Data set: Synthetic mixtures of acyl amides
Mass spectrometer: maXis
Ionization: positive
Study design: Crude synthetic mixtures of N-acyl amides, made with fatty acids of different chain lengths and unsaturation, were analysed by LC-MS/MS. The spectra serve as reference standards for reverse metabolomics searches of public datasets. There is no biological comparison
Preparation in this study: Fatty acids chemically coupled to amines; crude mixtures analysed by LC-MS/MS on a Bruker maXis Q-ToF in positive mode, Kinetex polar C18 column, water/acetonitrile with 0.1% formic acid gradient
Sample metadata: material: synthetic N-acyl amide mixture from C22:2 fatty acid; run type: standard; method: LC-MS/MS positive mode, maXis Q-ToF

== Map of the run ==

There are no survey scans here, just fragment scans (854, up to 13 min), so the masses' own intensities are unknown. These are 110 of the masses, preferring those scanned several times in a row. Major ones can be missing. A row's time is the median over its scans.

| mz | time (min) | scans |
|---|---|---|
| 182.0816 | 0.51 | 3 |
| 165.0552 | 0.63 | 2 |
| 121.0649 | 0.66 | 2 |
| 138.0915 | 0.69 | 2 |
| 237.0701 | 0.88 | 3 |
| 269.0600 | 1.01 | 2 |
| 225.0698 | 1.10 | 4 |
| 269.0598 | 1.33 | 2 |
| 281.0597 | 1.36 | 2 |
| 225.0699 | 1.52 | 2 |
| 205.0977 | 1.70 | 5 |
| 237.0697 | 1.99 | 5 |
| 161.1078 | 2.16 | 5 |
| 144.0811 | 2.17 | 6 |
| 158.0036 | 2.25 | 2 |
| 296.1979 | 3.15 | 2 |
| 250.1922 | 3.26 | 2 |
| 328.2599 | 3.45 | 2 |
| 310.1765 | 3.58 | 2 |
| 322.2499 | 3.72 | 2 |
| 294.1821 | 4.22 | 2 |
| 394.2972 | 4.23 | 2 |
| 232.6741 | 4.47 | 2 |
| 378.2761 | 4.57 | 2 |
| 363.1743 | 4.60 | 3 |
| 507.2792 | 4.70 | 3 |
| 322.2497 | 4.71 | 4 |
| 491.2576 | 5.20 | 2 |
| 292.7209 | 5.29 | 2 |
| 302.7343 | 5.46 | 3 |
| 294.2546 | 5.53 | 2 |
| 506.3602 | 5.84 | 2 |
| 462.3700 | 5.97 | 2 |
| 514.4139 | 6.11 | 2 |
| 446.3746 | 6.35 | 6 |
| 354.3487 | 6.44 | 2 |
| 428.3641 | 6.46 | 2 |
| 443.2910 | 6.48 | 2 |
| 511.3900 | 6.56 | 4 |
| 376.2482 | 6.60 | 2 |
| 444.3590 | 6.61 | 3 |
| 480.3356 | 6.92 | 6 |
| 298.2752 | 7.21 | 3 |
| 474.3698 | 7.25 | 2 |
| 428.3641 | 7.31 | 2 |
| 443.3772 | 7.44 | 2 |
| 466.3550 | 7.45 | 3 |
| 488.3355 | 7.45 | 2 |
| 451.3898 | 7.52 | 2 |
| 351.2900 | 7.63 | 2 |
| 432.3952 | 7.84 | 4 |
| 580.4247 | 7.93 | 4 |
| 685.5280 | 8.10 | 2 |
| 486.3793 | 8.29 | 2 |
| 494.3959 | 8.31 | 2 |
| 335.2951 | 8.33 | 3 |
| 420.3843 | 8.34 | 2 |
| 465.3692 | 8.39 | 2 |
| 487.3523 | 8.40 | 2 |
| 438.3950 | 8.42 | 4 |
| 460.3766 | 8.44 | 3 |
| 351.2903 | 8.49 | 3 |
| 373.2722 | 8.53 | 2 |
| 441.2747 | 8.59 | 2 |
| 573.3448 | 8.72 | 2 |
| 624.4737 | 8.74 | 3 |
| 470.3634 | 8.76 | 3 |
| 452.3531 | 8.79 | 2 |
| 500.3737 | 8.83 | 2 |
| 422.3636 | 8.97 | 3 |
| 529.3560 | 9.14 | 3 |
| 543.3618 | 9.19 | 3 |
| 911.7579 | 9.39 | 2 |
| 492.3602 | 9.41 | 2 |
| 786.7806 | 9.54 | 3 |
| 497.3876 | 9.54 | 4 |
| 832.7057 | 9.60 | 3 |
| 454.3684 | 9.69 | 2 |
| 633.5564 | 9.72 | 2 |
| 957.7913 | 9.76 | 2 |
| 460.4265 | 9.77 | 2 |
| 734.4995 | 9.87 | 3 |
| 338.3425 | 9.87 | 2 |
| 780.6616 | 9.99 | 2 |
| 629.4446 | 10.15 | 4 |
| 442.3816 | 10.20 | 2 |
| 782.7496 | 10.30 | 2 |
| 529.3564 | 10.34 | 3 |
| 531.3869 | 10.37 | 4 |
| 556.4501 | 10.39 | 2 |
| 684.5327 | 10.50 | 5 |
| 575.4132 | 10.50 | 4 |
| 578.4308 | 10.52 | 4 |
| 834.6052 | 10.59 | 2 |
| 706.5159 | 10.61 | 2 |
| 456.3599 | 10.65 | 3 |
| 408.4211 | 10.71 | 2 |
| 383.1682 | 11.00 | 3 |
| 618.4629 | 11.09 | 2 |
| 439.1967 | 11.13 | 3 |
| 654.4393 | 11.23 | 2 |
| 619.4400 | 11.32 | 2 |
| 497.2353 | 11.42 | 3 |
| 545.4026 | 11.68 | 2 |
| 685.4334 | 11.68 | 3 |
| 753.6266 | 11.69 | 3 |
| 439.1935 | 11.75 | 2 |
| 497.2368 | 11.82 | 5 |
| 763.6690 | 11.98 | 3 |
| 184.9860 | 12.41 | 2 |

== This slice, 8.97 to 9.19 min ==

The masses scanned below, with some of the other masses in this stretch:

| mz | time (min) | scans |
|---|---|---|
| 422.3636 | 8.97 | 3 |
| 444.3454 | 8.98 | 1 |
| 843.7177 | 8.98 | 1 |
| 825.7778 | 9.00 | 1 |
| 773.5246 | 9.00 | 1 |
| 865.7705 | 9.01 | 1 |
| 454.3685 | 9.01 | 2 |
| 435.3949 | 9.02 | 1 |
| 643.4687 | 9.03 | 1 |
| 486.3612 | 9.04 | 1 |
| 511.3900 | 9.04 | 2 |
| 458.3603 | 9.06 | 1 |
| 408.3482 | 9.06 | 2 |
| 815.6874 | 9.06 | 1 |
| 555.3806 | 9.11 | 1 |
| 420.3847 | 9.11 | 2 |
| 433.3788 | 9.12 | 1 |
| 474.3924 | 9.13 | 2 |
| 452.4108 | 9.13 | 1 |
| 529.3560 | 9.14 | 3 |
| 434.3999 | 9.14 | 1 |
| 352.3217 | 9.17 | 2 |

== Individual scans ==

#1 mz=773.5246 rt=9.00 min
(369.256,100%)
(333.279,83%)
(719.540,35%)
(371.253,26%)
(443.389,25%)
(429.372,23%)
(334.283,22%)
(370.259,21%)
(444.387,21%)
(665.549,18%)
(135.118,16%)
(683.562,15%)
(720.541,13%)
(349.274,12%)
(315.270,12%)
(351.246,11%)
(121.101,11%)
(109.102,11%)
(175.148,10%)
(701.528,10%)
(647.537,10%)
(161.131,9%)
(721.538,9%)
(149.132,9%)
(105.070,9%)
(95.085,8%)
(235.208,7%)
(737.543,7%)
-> By mass alone: 135.118 C10H15+, 121.101 C9H13+, 109.102 C8H13+, 105.070 C8H9+, 95.085 C7H11+. No formula scored well. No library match.

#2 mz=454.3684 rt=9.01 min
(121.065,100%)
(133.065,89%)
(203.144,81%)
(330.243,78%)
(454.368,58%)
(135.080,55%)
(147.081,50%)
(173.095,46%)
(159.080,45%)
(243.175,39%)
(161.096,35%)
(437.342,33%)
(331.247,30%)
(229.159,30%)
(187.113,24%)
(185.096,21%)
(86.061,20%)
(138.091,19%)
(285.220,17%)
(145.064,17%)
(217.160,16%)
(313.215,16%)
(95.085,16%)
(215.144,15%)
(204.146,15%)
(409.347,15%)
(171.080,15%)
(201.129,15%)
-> Tentative composition C30H48NO2+. Estimated probability 0.76.
Peaks: 454.368 C30H48NO2+ (precursor); 437.342 C30H45O2+ (loss of NH3); 409.347 C29H45O+ (loss of CH3NO); 330.243 C21H32NO2+ (loss of C9H16); 243.175 C17H23O+; 229.159 C16H21O+; 217.160 C15H21O+; 215.144 C15H19O+; 203.144 C14H19O+; 187.113 C13H15O+; 185.096 C13H13O+; 171.080 C12H11O+; 161.096 C11H13O+; 159.080 C11H11O+; 147.081 C10H11O+; 145.064 C10H9O+; 138.091 C8H12NO+; 135.080 C9H11O+; 133.065 C9H9O+; 121.065 C8H9O+; 95.085 C7H11+; 86.061 C4H8NO+

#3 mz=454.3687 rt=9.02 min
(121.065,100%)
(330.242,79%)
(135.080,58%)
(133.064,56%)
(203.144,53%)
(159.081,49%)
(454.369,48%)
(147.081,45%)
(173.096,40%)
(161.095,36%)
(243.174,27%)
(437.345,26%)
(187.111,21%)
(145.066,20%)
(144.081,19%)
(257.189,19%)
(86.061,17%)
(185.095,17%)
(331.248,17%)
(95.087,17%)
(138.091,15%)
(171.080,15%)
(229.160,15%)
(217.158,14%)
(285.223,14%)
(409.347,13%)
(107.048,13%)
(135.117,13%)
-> Likely formula C30H47NO2 ([M+H]+, ion C30H48NO2+). Estimated probability 0.75.
Peaks: 454.369 C30H48NO2+ (precursor); 409.347 C29H45O+ (loss of CH3NO); 330.242 C21H32NO2+ (loss of C9H16); 229.160 C16H21O+; 203.144 C14H19O+; 173.096 C12H13O+; 171.080 C12H11O+; 161.095 C11H13O+; 159.081 C11H11O+; 147.081 C10H11O+; 145.066 C10H9O+; 138.091 C8H12NO+; 135.117 C10H15+; 135.080 C9H11O+; 133.064 C9H9O+; 121.065 C8H9O+; 95.087 C7H11+

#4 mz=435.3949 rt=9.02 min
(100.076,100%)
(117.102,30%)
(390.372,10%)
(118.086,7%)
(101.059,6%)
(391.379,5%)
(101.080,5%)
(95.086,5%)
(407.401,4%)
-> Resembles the [M+H]+ spectrum of FA 22:2 amide of valine (m/z 436.3785); the precursor differs by +HN -O. (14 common, 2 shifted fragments) Formula C27H50N2O2, [M+H]+. Probably O replaced by NH (such as acid to amide); the site is not known. The formula is firmer than the structure.
Peaks: 118.086 C5H12NO2+; 117.102 C5H13N2O+; 101.059 C5H9O2+; 100.076 C5H10NO+; 95.086 C7H11+

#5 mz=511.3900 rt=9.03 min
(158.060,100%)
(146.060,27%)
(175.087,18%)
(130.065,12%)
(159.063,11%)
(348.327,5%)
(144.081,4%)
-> Tentative composition C32H51N2O3+. Estimated probability 0.79.
Peaks: 348.327 C23H42NO+ (loss of C9H9NO2); 175.087 C10H11N2O+; 158.060 C10H8NO+; 146.060 C9H8NO+; 130.065 C9H8N+

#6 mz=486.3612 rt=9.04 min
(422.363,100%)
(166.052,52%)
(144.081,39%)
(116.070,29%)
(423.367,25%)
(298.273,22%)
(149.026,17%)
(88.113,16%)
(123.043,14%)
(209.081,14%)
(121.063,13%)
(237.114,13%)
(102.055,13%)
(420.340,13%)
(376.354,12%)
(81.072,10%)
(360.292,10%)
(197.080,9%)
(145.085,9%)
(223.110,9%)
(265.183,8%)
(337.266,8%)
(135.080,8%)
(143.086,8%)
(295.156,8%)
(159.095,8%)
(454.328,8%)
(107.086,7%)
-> Tentative composition C27H52NO4S+. Estimated probability 0.56.
Peaks: 422.363 C26H48NO3+ (loss of CH4OS); 298.273 C18H36NO2+ (loss of C9H16O2S); 209.081 C11H13O4+; 197.080 C10H13O4+; 143.086 C11H11+; 135.080 C9H11O+; 116.070 C5H10NO2+; 107.086 C8H11+; 102.055 C4H8NO2+; 88.113 C5H14N+

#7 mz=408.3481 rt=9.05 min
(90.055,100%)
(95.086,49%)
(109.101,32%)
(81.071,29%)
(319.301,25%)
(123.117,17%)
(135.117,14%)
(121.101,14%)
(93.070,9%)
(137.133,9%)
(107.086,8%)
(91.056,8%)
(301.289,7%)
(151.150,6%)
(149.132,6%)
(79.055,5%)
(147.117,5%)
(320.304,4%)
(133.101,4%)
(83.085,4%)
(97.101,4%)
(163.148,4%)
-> The ion is C25H46NO3+. Estimated probability 1.00.
Peaks: 319.301 C22H39O+ (loss of C3H7NO2); 301.289 C22H37+ (loss of C3H9NO3); 163.148 C12H19+; 149.132 C11H17+; 147.117 C11H15+; 137.133 C10H17+; 135.117 C10H15+; 133.101 C10H13+; 123.117 C9H15+; 121.101 C9H13+; 109.101 C8H13+; 107.086 C8H11+; 97.101 C7H13+; 95.086 C7H11+; 93.070 C7H9+; 90.055 C3H8NO2+; 83.085 C6H11+; 81.071 C6H9+; 79.055 C6H7+

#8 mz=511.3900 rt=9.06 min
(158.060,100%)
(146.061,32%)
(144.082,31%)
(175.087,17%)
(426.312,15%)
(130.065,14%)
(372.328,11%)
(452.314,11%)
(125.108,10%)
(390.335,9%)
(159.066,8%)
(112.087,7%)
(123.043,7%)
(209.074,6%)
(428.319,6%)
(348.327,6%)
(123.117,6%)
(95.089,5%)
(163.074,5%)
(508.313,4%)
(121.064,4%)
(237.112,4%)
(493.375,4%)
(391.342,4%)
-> Tentative composition C32H51N2O3+. A better scan would help confirm this. Estimated probability 0.78.
Peaks: 428.319 C27H42NO3+ (loss of C5H9N); 372.328 C25H42NO+ (loss of C7H9NO2); 348.327 C23H42NO+ (loss of C9H9NO2); 175.087 C10H11N2O+; 158.060 C10H8NO+; 130.065 C9H8N+; 125.108 C7H13N2+; 123.117 C9H15+; 121.064 C8H9O+

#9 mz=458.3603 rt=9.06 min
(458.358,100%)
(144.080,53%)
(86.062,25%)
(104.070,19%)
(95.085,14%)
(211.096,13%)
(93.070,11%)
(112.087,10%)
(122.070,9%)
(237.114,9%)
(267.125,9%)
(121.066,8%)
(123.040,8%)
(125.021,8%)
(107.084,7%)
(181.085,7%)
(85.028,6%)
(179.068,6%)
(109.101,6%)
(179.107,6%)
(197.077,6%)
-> By mass alone: 112.087 C5H10N3+, 109.101 C8H13+, 104.070 C4H10NO2+, 95.085 C7H11+, 93.070 C7H9+, 85.028 C4H5O2+. No formula scored well. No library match.

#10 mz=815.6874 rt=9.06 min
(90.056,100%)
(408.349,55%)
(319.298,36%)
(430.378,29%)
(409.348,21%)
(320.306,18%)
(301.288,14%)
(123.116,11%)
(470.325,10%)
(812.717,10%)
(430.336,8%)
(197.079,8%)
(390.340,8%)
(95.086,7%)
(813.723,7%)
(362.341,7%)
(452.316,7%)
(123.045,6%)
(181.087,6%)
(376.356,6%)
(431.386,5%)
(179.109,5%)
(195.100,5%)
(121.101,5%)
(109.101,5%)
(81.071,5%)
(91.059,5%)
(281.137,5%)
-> A weak lead: FA 22:2 amide of alanine, C25H45NO3, [2M+H]+. Another ion of the same compound would help confirm this. Estimated probability 0.51.
Peaks: 431.386 C24H51N2O4+; 409.348 C29H45O+; 408.349 C25H46NO3+; 362.341 C24H44NO+; 181.087 C10H13O3+; 123.045 C7H7O2+; 121.101 C9H13+; 109.101 C8H13+; 95.086 C7H11+; 90.056 C3H8NO2+; 81.071 C6H9+

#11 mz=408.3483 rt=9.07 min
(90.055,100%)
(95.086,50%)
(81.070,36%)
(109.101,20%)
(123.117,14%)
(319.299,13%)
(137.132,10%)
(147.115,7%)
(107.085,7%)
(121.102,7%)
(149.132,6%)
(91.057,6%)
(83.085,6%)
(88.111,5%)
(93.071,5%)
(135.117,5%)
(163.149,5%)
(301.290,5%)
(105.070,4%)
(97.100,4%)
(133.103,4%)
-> Appears at about the same time as scan 10, and together they fit one molecule, C25H45NO3, as [2M+H]+ there and [M+H]+ here. So this ion is probably C25H46NO3+.
Peaks: 319.299 C22H39O+ (loss of C3H7NO2); 301.290 C22H37+ (loss of C3H9NO3); 163.149 C12H19+; 149.132 C11H17+; 135.117 C10H15+; 123.117 C9H15+; 121.102 C9H13+; 109.101 C8H13+; 107.085 C8H11+; 105.070 C8H9+; 95.086 C7H11+; 93.071 C7H9+; 90.055 C3H8NO2+; 88.111 C5H14N+; 83.085 C6H11+; 81.070 C6H9+

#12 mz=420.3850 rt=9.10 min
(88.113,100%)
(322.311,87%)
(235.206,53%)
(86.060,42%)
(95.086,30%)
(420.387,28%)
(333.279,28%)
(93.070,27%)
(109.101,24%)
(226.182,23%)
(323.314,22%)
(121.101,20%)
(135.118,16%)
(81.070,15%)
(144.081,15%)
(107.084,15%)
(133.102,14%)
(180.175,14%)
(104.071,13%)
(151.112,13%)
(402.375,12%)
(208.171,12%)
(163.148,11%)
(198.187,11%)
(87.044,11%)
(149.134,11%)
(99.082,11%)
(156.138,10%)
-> The ion is C27H50NO2+. Estimated probability 0.96.
Peaks: 420.387 C27H50NO2+ (precursor); 402.375 C27H48NO+ (loss of H2O); 333.279 C22H37O2+ (loss of C5H13N); 322.311 C21H40NO+ (loss of C6H10O); 235.206 C16H27O+ (loss of C11H23NO); 226.182 C13H24NO2+ (loss of C14H26); 180.175 C12H22N+; 163.148 C12H19+; 156.138 C9H18NO+; 151.112 C10H15O+; 149.134 C11H17+; 135.118 C10H15+; 133.102 C10H13+; 121.101 C9H13+; 109.101 C8H13+; 104.071 C4H10NO2+; 95.086 C7H11+; 93.070 C7H9+; 88.113 C5H14N+; 87.044 C4H7O2+; 86.060 C4H8NO+; 81.070 C6H9+

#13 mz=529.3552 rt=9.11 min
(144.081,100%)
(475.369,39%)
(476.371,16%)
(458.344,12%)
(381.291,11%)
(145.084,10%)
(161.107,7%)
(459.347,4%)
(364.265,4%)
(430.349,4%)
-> By mass alone: 161.107 C10H13N2+. Candidate ion formulas, none certain: C32H50ClN2O2+ 0.14. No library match.

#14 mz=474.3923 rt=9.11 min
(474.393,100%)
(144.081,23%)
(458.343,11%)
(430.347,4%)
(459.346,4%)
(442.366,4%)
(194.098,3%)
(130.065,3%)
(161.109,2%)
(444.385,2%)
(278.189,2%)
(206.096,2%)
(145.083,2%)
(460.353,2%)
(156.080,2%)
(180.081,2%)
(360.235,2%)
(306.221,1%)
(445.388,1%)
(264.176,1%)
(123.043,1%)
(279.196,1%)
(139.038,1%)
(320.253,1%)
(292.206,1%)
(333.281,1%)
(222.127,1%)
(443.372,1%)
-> Tentative composition C28H53NNaO3+. Another ion of the same compound would help confirm this.

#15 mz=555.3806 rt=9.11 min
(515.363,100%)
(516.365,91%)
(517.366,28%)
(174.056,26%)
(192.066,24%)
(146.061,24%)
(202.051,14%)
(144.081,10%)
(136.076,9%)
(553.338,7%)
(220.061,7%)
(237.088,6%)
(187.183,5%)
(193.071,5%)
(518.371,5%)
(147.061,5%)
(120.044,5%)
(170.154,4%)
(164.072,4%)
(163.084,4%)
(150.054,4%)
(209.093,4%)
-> By mass alone: 136.076 C8H10NO+. No formula scored well. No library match.

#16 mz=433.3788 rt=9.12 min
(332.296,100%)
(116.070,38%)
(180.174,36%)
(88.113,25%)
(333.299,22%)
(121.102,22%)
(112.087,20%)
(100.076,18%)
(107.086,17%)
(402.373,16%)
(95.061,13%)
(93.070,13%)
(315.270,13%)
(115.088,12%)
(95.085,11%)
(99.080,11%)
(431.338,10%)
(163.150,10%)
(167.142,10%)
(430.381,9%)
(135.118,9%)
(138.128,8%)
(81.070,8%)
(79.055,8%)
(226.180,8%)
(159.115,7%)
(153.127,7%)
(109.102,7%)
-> By mass alone: 138.128 C9H16N+, 121.102 C9H13+, 116.070 C5H10NO2+, 112.087 C5H10N3+, 107.086 C8H11+, 100.076 C5H10NO+, 95.085 C7H11+, 95.061 C5H7N2+, 93.070 C7H9+, 88.113 C5H14N+, 81.070 C6H9+. No formula scored well. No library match.

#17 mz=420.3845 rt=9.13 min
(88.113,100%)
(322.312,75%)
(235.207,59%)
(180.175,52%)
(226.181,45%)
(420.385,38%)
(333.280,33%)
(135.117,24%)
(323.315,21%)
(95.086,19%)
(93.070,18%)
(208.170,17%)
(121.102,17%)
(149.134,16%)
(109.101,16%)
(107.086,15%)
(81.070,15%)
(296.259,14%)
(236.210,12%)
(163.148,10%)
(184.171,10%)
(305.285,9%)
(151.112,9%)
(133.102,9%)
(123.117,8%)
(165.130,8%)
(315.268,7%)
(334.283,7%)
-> The ion is C27H50NO2+. Estimated probability 0.96.
Peaks: 420.385 C27H50NO2+ (precursor); 333.280 C22H37O2+ (loss of C5H13N); 322.312 C21H40NO+ (loss of C6H10O); 305.285 C21H37O+ (loss of C6H13NO); 296.259 C18H34NO2+ (loss of C9H16); 235.207 C16H27O+ (loss of C11H23NO); 226.181 C13H24NO2+ (loss of C14H26); 208.170 C13H22NO+; 180.175 C12H22N+; 163.148 C12H19+; 151.112 C10H15O+; 149.134 C11H17+; 135.117 C10H15+; 133.102 C10H13+; 123.117 C9H15+; 121.102 C9H13+; 109.101 C8H13+; 107.086 C8H11+; 95.086 C7H11+; 93.070 C7H9+; 88.113 C5H14N+; 81.070 C6H9+

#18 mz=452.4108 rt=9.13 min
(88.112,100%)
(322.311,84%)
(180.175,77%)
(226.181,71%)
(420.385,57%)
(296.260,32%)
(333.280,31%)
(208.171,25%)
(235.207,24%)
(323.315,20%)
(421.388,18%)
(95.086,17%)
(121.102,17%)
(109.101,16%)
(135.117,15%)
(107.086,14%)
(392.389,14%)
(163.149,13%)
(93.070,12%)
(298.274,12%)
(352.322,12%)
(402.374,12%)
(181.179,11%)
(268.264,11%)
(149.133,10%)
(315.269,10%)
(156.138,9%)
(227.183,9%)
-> Tentative composition C28H54NO3+. Estimated probability 0.77.
Peaks: 420.385 C27H50NO2+ (loss of CH4O); 402.374 C27H48NO+; 392.389 C26H50NO+ (loss of C2H4O2); 352.322 C22H42NO2+ (loss of C6H12O); 322.311 C21H40NO+ (loss of C7H14O2); 298.274 C18H36NO2+ (loss of C10H18O); 296.260 C18H34NO2+ (loss of C10H20O); 268.264 C17H34NO+ (loss of C11H20O2); 235.207 C16H27O+; 226.181 C13H24NO2+; 208.171 C13H22NO+; 180.175 C12H22N+; 163.149 C12H19+; 156.138 C9H18NO+; 149.133 C11H17+; 135.117 C10H15+; 121.102 C9H13+; 109.101 C8H13+; 107.086 C8H11+; 95.086 C7H11+; 93.070 C7H9+; 88.112 C5H14N+

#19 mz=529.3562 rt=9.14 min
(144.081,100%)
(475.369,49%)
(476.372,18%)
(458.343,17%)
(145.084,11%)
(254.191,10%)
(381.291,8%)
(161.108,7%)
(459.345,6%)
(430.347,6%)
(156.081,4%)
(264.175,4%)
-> By mass alone: 161.108 C10H13N2+. Candidate ion formulas, none certain: C32H50ClN2O2+ 0.22. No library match.

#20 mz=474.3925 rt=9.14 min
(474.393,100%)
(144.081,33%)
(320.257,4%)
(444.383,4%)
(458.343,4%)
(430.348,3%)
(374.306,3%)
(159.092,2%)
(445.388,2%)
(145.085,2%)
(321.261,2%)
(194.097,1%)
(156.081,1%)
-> Tentative composition C28H53NNaO3+. Another ion of the same compound would help confirm this. Estimated probability 0.75.
Peaks: 474.393 C28H53NNaO3+ (precursor); 444.383 C27H51NNaO2+ (loss of CH2O); 320.257 C18H35NNaO2+ (loss of C10H18O)

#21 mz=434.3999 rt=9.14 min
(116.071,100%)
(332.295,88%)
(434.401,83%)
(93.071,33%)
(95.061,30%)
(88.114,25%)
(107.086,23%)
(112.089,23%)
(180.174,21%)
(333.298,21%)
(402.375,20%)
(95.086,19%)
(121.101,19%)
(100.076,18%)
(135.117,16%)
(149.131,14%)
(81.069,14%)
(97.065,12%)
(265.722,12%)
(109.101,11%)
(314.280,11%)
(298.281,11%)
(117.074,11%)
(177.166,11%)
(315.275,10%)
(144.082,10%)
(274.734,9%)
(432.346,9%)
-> Tentative composition C28H52NO2+. Estimated probability 0.75.
Candidates for C28H48O2 [M+NH4]+, with the chance of each: CCC(C)(O)CCC(C)C1CCC2C3CC=C4CC(C)(O)CCC4(C)C3CCC12C 0.08; CC(CCC(C)C(C)(C)O)C1CCC2C3CC=C4CC(O)CCC4(C)C3CCC12C 0.05; none of these 0.87
Peaks: 434.401 C28H52NO2+ (precursor); 402.375 C27H48NO+ (loss of CH4O); 332.295 C22H38NO+ (loss of C6H14O); 180.174 C12H22N+; 135.117 C10H15+; 121.101 C9H13+; 116.071 C5H10NO2+; 109.101 C8H13+; 107.086 C8H11+; 100.076 C5H10NO+; 97.065 C6H9O+; 95.086 C7H11+; 93.071 C7H9+; 81.069 C6H9+

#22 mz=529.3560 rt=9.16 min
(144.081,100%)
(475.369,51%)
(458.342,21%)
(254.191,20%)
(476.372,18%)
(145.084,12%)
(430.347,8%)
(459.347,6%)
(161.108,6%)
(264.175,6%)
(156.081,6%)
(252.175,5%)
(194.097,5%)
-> By mass alone: 161.108 C10H13N2+, 156.081 C11H10N+. No formula scored well. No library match.

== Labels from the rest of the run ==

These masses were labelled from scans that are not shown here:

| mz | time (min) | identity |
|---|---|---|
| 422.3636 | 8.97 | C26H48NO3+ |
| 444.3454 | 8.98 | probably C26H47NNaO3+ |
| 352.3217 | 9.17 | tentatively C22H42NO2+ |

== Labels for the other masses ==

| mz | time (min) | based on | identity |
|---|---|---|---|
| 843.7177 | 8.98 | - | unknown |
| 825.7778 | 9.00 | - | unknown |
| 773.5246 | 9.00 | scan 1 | unknown |
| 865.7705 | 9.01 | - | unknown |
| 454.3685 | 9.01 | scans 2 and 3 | probably C30H47NO2 [M+H]+ |
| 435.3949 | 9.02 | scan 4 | probably C27H50N2O2 [M+H]+ |
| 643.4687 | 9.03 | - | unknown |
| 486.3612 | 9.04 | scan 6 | tentatively C27H52NO4S+ |
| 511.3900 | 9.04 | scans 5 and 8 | tentatively C32H51N2O3+ |
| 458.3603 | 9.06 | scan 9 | unknown |
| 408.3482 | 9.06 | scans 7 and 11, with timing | probably [M+H]+ of the molecule that gives 815.6874 (tentatively FA 22:2 amide of alanine) |
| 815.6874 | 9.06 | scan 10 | tentatively FA 22:2 amide of alanine, C25H45NO3 [2M+H]+ |
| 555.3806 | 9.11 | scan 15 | unknown |
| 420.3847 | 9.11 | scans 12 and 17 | C27H50NO2+ |
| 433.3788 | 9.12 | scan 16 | unknown |
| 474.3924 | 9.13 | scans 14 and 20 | tentatively C28H53NNaO3+ |
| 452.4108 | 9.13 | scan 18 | tentatively C28H54NO3+ |
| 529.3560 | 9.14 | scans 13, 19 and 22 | unknown |
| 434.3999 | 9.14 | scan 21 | tentatively C28H52NO2+ |

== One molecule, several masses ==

- At 9.06 min, 2 masses probably come from one molecule, tentatively FA 22:2 amide of alanine (C25H45NO3): 815.6874 [2M+H]+ and 408.3482 [M+H]+.